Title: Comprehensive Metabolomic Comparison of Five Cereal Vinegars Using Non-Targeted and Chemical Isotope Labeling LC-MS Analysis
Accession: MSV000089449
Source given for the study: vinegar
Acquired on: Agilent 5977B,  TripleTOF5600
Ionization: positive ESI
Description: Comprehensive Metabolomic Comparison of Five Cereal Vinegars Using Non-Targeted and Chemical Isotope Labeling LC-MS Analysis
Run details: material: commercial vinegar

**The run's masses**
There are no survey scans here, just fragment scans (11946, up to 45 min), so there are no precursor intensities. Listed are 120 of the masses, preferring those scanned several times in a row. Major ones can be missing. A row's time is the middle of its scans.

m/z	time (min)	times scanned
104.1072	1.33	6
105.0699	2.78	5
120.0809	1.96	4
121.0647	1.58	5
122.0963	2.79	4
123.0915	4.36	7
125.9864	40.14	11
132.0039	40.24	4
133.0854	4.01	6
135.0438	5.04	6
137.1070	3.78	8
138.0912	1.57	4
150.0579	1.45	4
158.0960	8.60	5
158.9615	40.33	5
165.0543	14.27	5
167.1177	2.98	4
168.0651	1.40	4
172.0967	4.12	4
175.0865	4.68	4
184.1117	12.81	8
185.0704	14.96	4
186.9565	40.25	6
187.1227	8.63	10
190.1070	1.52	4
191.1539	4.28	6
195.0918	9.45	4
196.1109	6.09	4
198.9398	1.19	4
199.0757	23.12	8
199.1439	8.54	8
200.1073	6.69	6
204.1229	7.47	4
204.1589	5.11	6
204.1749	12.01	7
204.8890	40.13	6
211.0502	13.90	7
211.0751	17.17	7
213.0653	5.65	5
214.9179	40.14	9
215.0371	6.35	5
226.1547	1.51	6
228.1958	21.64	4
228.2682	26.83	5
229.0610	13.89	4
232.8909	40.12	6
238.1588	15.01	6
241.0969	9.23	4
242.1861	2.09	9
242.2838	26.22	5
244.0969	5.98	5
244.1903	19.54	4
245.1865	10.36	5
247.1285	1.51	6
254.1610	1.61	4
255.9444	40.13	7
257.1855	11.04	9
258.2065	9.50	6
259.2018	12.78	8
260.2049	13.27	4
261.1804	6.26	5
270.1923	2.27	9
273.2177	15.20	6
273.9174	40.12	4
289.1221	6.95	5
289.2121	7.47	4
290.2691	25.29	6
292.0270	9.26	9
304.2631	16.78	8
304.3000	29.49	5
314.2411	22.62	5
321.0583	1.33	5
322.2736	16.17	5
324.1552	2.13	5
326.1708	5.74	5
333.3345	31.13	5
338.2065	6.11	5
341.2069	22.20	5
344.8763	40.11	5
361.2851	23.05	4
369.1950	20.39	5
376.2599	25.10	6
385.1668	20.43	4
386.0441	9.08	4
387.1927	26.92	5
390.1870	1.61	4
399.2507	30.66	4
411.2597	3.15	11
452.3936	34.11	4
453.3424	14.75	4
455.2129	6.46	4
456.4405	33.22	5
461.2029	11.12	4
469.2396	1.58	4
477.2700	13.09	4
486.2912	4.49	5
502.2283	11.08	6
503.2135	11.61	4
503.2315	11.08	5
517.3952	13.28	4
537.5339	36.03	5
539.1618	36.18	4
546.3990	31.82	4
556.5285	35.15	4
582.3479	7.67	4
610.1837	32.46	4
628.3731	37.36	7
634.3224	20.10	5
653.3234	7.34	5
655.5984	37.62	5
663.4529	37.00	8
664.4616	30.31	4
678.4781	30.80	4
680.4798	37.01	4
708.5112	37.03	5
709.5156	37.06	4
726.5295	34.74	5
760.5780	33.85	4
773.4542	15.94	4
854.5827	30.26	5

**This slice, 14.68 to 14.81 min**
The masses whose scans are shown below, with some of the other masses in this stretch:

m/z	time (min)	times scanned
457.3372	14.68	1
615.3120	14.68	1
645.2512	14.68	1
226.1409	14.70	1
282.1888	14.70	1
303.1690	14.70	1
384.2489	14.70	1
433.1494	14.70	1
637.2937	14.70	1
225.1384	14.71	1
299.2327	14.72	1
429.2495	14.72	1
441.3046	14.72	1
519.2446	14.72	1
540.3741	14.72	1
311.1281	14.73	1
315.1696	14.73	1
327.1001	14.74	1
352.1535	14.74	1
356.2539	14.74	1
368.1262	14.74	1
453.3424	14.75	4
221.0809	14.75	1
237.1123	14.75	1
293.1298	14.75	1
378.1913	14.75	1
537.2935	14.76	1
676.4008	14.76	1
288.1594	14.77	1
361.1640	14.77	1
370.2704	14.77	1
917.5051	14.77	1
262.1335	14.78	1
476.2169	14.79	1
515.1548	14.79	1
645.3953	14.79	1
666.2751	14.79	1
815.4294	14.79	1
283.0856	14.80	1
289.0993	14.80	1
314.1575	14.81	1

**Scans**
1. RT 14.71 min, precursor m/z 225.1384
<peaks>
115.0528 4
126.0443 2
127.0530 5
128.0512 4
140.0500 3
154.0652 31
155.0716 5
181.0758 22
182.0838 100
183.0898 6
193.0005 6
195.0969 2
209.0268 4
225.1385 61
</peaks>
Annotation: Tentative composition C15H17N2+. This spectrum alone may not be enough to confirm it.
Annotated peaks:
m/z 225.1385 C15H17N2+ (precursor)
m/z 182.0838 C12H10N2+•
m/z 181.0758 C12H9N2+ (C3H8 lost)
m/z 154.0652 C11H8N+ (C4H9N lost)
Possible structures for C15H16N2 [M+H]+ (probability):
1-(2-methylpropyl)-9H-pyrido[3,4-b]indole, CC(C)Cc1nccc2c1[nH]c1ccccc12 0.27
1-butyl-9H-pyrido[3,4-b]indole, CCCCc1nccc2c1[nH]c1ccccc12 0.11
Marinoquinoline B, CC(C)Cc1nc2ccccc2c2cc[nH]c12 0.03
none of these 0.59

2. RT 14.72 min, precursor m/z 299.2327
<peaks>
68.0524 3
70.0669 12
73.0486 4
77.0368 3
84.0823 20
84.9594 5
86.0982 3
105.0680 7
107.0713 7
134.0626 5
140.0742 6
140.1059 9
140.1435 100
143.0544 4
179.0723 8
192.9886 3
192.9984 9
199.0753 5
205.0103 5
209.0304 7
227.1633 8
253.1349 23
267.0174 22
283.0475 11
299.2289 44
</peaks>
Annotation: Likely formula C16H30N2O3 ([M+H]+, ion C16H31N2O3+).
Annotated peaks:
m/z 227.1633 C13H23O3+ (C3H8N2 lost)
m/z 140.1435 C9H18N+ (C7H13NO3 lost)
m/z 107.0713 C4H11O3+ (C12H20N2 lost)

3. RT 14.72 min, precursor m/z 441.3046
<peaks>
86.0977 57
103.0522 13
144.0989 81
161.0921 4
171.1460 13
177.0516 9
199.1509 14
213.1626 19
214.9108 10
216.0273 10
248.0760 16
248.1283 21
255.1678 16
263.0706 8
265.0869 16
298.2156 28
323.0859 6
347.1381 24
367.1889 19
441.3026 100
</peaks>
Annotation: Small ions: 161.0921 C6H13N2O3+, 86.0977 C5H12N+. Commonly read as 86.0977 (leucine or isoleucine immonium), though other structures fit. No formula scored well. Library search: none.

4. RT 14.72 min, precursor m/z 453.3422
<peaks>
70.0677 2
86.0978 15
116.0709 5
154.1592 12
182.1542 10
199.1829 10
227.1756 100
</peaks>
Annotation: Composition C24H45N4O4+; not identified further.
Annotated peaks:
m/z 227.1756 C12H23N2O2+
m/z 182.1542 C11H20NO+
m/z 154.1592 C10H20N+
m/z 116.0709 C5H10NO2+
m/z 86.0978 C5H12N+

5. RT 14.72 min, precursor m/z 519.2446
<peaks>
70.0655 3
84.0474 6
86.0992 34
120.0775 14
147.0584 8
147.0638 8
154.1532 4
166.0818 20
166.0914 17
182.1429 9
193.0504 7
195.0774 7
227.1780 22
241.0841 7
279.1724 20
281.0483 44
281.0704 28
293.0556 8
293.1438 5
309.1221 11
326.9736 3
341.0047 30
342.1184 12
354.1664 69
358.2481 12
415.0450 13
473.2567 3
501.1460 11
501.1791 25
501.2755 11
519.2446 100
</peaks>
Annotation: Tentative composition C25H35N4O8+.
Annotated peaks:
m/z 519.2446 C25H35N4O8+ (precursor)
m/z 358.2481 C21H32N3O2+ (C4H3NO6 lost)
m/z 354.1664 C16H24N3O6+ (C9H11NO2 lost)
m/z 342.1184 C15H20NO8+ (C10H15N3 lost)
m/z 293.0556 C13H11NO7+•
m/z 279.1724 C15H23N2O3+
m/z 241.0841 C10H13N2O5+
m/z 195.0774 C9H11N2O3+
m/z 166.0818 C4H12N3O4+
m/z 120.0775 C3H10N3O2+
Possible structures (probability):
CCC(C)C(N)C(=O)NC(CCC(=O)O)C(=O)NC(CCC(=O)O)C(=O)NC(Cc1ccccc1)C(=O)O as [M+H-H2O]+ 0.06
CC(C)CC(NC(=O)C(CCC(=O)O)NC(=O)C1CCC(=O)N1)C(=O)NC(Cc1ccccc1)C(=O)O as [M+H]+ (in silico) 0.03
CCC(C)C(NC(=O)C(CCC(=O)O)NC(=O)C1CCC(=O)N1)C(=O)NC(Cc1ccccc1)C(=O)O as [M+H]+ (in silico) 0.03
none of these 0.88

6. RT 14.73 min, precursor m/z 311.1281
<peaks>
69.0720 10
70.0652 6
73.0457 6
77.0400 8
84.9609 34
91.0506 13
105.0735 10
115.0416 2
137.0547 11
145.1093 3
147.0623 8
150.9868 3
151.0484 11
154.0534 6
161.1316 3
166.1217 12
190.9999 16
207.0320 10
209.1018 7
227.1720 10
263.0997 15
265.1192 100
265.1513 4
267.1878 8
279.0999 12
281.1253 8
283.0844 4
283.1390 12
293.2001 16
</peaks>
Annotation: Tentative composition C19H19O4+.

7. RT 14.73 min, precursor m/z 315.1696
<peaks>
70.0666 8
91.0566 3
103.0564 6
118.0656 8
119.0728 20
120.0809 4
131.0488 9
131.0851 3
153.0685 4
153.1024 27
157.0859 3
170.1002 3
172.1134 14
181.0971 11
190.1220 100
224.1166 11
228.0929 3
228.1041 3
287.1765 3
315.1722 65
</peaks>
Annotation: Likely formula C18H22N2O3 ([M+H]+, ion C18H23N2O3+).
Annotated peaks:
m/z 315.1722 C18H23N2O3+ (precursor)
m/z 224.1166 C11H16N2O3+•
m/z 190.1220 C12H16NO+ (C6H7NO2 lost)
m/z 181.0971 C9H13N2O2+ (C9H10O lost)
m/z 172.1134 C12H14N+ (C6H9NO3 lost)
m/z 153.1024 C8H13N2O+ (C10H10O2 lost)
m/z 131.0488 C9H7O+ (C9H16N2O2 lost)
m/z 119.0728 C8H9N+•
m/z 118.0656 C8H8N+ (C10H15NO3 lost)

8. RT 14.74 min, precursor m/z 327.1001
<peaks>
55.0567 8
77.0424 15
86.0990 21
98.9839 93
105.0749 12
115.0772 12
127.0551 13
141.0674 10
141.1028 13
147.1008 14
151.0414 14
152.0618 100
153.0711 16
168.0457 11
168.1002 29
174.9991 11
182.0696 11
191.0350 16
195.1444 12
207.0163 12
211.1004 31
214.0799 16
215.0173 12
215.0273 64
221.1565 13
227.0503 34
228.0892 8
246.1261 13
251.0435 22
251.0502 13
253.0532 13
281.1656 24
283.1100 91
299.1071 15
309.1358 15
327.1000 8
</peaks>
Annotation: Neutral losses: CO to 299.1071, CO2 to 283.1100. Small ions: 127.0551 C10H7+. No formula scored well. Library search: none.

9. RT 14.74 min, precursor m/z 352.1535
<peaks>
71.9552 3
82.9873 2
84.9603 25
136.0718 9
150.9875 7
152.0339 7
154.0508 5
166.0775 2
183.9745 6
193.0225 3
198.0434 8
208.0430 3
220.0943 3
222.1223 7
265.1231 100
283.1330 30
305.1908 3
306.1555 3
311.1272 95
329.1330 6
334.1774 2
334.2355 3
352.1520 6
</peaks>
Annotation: Small ions: 154.0508 C7H8NO3+. Candidate ion formulas, none certain: C13H26N3O6S+, score 0.10. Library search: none.

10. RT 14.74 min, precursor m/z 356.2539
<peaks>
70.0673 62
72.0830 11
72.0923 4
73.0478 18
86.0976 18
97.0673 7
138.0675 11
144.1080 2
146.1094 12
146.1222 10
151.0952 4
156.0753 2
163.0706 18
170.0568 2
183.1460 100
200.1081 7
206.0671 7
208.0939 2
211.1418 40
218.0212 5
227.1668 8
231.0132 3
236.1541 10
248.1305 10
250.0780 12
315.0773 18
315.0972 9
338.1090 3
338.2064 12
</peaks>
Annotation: Tentative composition C18H34N3O4+. Some main peaks are unassigned, so the spectrum may be mixed.

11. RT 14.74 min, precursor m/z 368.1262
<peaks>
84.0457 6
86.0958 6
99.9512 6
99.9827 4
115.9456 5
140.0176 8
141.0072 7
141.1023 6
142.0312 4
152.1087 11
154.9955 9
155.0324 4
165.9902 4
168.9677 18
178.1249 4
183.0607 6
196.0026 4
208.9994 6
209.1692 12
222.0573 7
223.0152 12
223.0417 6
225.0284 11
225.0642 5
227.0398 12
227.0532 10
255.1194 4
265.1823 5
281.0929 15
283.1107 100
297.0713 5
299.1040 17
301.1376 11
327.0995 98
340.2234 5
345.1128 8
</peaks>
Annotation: Small ions: 86.0958 C5H12N+, 84.0457 C4H6NO+. No formula scored well. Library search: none.

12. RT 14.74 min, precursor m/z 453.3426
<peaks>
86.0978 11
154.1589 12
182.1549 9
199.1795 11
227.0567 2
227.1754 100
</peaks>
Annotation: Composition C24H45N4O4+; not identified further.
Annotated peaks:
m/z 227.1754 C12H23N2O2+
m/z 182.1549 C11H20NO+
m/z 154.1589 C10H20N+
m/z 86.0978 C5H12N+

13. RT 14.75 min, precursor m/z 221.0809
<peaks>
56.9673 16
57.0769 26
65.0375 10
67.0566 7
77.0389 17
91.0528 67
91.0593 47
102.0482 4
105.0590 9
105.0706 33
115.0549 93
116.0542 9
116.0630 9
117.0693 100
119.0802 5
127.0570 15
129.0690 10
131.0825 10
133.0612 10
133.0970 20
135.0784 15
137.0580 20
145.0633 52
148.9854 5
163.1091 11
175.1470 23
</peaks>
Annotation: Composition C12H13O4+; not identified further.

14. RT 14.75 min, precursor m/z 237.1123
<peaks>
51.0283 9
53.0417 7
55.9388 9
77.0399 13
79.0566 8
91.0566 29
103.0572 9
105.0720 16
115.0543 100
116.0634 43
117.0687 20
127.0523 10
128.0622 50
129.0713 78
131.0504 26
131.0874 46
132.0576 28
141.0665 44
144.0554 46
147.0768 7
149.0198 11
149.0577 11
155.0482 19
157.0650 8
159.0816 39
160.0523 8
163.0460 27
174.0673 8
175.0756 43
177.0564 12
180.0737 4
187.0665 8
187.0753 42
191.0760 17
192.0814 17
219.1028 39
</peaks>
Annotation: Composition C13H17O4+; not identified further.
Annotated peaks:
m/z 219.1028 C13H15O3+ (H2O lost)
m/z 187.0753 C12H11O2+
m/z 177.0564 C10H9O3+ (C3H8O lost)
m/z 175.0756 C11H11O2+ (C2H6O2 lost)
m/z 159.0816 C11H11O+ (C2H6O3 lost)
m/z 157.0650 C11H9O+
m/z 132.0576 C9H8O+•
m/z 131.0504 C9H7O+ (C4H10O3 lost)
m/z 129.0713 C10H9+ (C3H8O4 lost)
m/z 128.0622 C10H8+•
m/z 116.0634 C9H8+•
m/z 115.0543 C9H7+ (C4H10O4 lost)

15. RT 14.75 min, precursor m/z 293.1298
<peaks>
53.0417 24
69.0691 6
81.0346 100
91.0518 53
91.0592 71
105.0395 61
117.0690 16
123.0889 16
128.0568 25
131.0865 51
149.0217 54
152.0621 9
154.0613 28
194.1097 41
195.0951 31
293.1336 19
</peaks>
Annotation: Small ions: 131.0865 C10H11+, 81.0346 C5H5O+, 69.0691 C5H9+. No formula scored well. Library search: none.

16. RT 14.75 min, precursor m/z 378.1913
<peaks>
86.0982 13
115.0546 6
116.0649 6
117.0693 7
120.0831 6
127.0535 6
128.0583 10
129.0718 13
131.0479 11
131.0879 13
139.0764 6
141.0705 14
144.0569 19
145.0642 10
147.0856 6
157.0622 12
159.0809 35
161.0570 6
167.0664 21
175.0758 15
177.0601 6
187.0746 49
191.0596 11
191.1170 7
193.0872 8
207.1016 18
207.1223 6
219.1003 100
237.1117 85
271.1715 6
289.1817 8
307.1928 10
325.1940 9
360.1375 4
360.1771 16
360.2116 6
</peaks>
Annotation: Small ions: 141.0705 C11H9+, 115.0546 C9H7+. No formula scored well. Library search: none.

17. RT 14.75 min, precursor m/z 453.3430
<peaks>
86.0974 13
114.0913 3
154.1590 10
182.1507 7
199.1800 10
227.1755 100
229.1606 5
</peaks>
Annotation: Composition C24H45N4O4+; not identified further.
Annotated peaks:
m/z 229.1606 C16H21O+
m/z 227.1755 C12H23N2O2+
m/z 199.1800 C11H23N2O+
m/z 154.1590 C10H20N+
m/z 86.0974 C5H12N+

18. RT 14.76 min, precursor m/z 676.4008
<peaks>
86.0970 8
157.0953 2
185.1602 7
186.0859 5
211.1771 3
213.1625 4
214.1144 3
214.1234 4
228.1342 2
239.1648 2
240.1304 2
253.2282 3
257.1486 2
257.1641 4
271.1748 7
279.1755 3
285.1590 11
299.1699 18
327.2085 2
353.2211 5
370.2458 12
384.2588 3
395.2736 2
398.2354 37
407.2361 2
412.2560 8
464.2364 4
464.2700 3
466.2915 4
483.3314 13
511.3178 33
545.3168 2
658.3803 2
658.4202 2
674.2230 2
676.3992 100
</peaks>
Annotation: Likely formula C33H53N7O8 ([M+H]+, ion C33H54N7O8+).
Annotated peaks:
m/z 676.3992 C33H54N7O8+ (precursor)
m/z 545.3168 C32H41N4O4+
m/z 464.2700 C19H38N5O8+
m/z 412.2560 C19H34N5O5+
m/z 327.2085 C20H27N2O2+
m/z 279.1755 C20H23O+
m/z 271.1748 C7H23N6O5+
m/z 253.2282 C15H29N2O+
m/z 240.1304 C6H18N5O5+
m/z 239.1648 C14H23O3+
m/z 228.1342 C10H18N3O3+
m/z 214.1234 C14H16NO+
m/z 86.0970 C5H12N+

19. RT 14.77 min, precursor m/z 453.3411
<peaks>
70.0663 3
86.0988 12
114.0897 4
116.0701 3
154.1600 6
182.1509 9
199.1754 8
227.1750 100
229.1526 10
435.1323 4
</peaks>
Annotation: Tentative composition C24H45N4O4+. Another ion of the same compound would help confirm this.
Annotated peaks:
m/z 227.1750 C12H23N2O2+
m/z 154.1600 C10H20N+

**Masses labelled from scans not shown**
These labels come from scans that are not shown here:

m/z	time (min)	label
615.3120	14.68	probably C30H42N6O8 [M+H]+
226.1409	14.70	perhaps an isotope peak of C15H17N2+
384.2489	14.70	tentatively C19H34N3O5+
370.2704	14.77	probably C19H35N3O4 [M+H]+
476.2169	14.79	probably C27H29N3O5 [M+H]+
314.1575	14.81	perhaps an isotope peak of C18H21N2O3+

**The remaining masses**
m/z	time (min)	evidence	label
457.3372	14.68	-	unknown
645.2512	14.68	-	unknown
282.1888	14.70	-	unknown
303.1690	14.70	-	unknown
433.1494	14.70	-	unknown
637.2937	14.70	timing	probably [M+Na]+ of the molecule that gives 615.3120 (C30H42N6O8)
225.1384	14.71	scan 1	tentatively C15H17N2+
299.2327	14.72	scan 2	probably C16H30N2O3 [M+H]+
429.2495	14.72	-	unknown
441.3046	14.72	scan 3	unknown
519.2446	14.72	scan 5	tentatively C25H35N4O8+
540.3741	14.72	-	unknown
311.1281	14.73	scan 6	tentatively C19H19O4+
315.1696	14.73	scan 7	probably C18H22N2O3 [M+H]+
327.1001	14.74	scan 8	unknown
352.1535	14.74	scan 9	unknown
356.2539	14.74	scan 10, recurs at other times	tentatively C18H34N3O4+ (the spectrum may be mixed) (perhaps background, or a peak's tail)
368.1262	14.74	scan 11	unknown
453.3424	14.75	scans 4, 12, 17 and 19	C24H45N4O4+
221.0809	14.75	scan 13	probably C12H13O4+
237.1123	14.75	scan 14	C13H17O4+
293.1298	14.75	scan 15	unknown
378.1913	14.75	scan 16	unknown
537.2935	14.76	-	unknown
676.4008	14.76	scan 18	probably C33H53N7O8 [M+H]+
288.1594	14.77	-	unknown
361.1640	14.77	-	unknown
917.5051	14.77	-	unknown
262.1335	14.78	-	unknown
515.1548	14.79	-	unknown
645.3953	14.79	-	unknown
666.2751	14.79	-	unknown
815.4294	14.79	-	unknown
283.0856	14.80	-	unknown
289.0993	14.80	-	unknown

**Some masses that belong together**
- At 14.68 min, 2 masses probably come from one molecule, C30H42N6O8: 615.3120 [M+H]+ and 637.2937 [M+Na]+.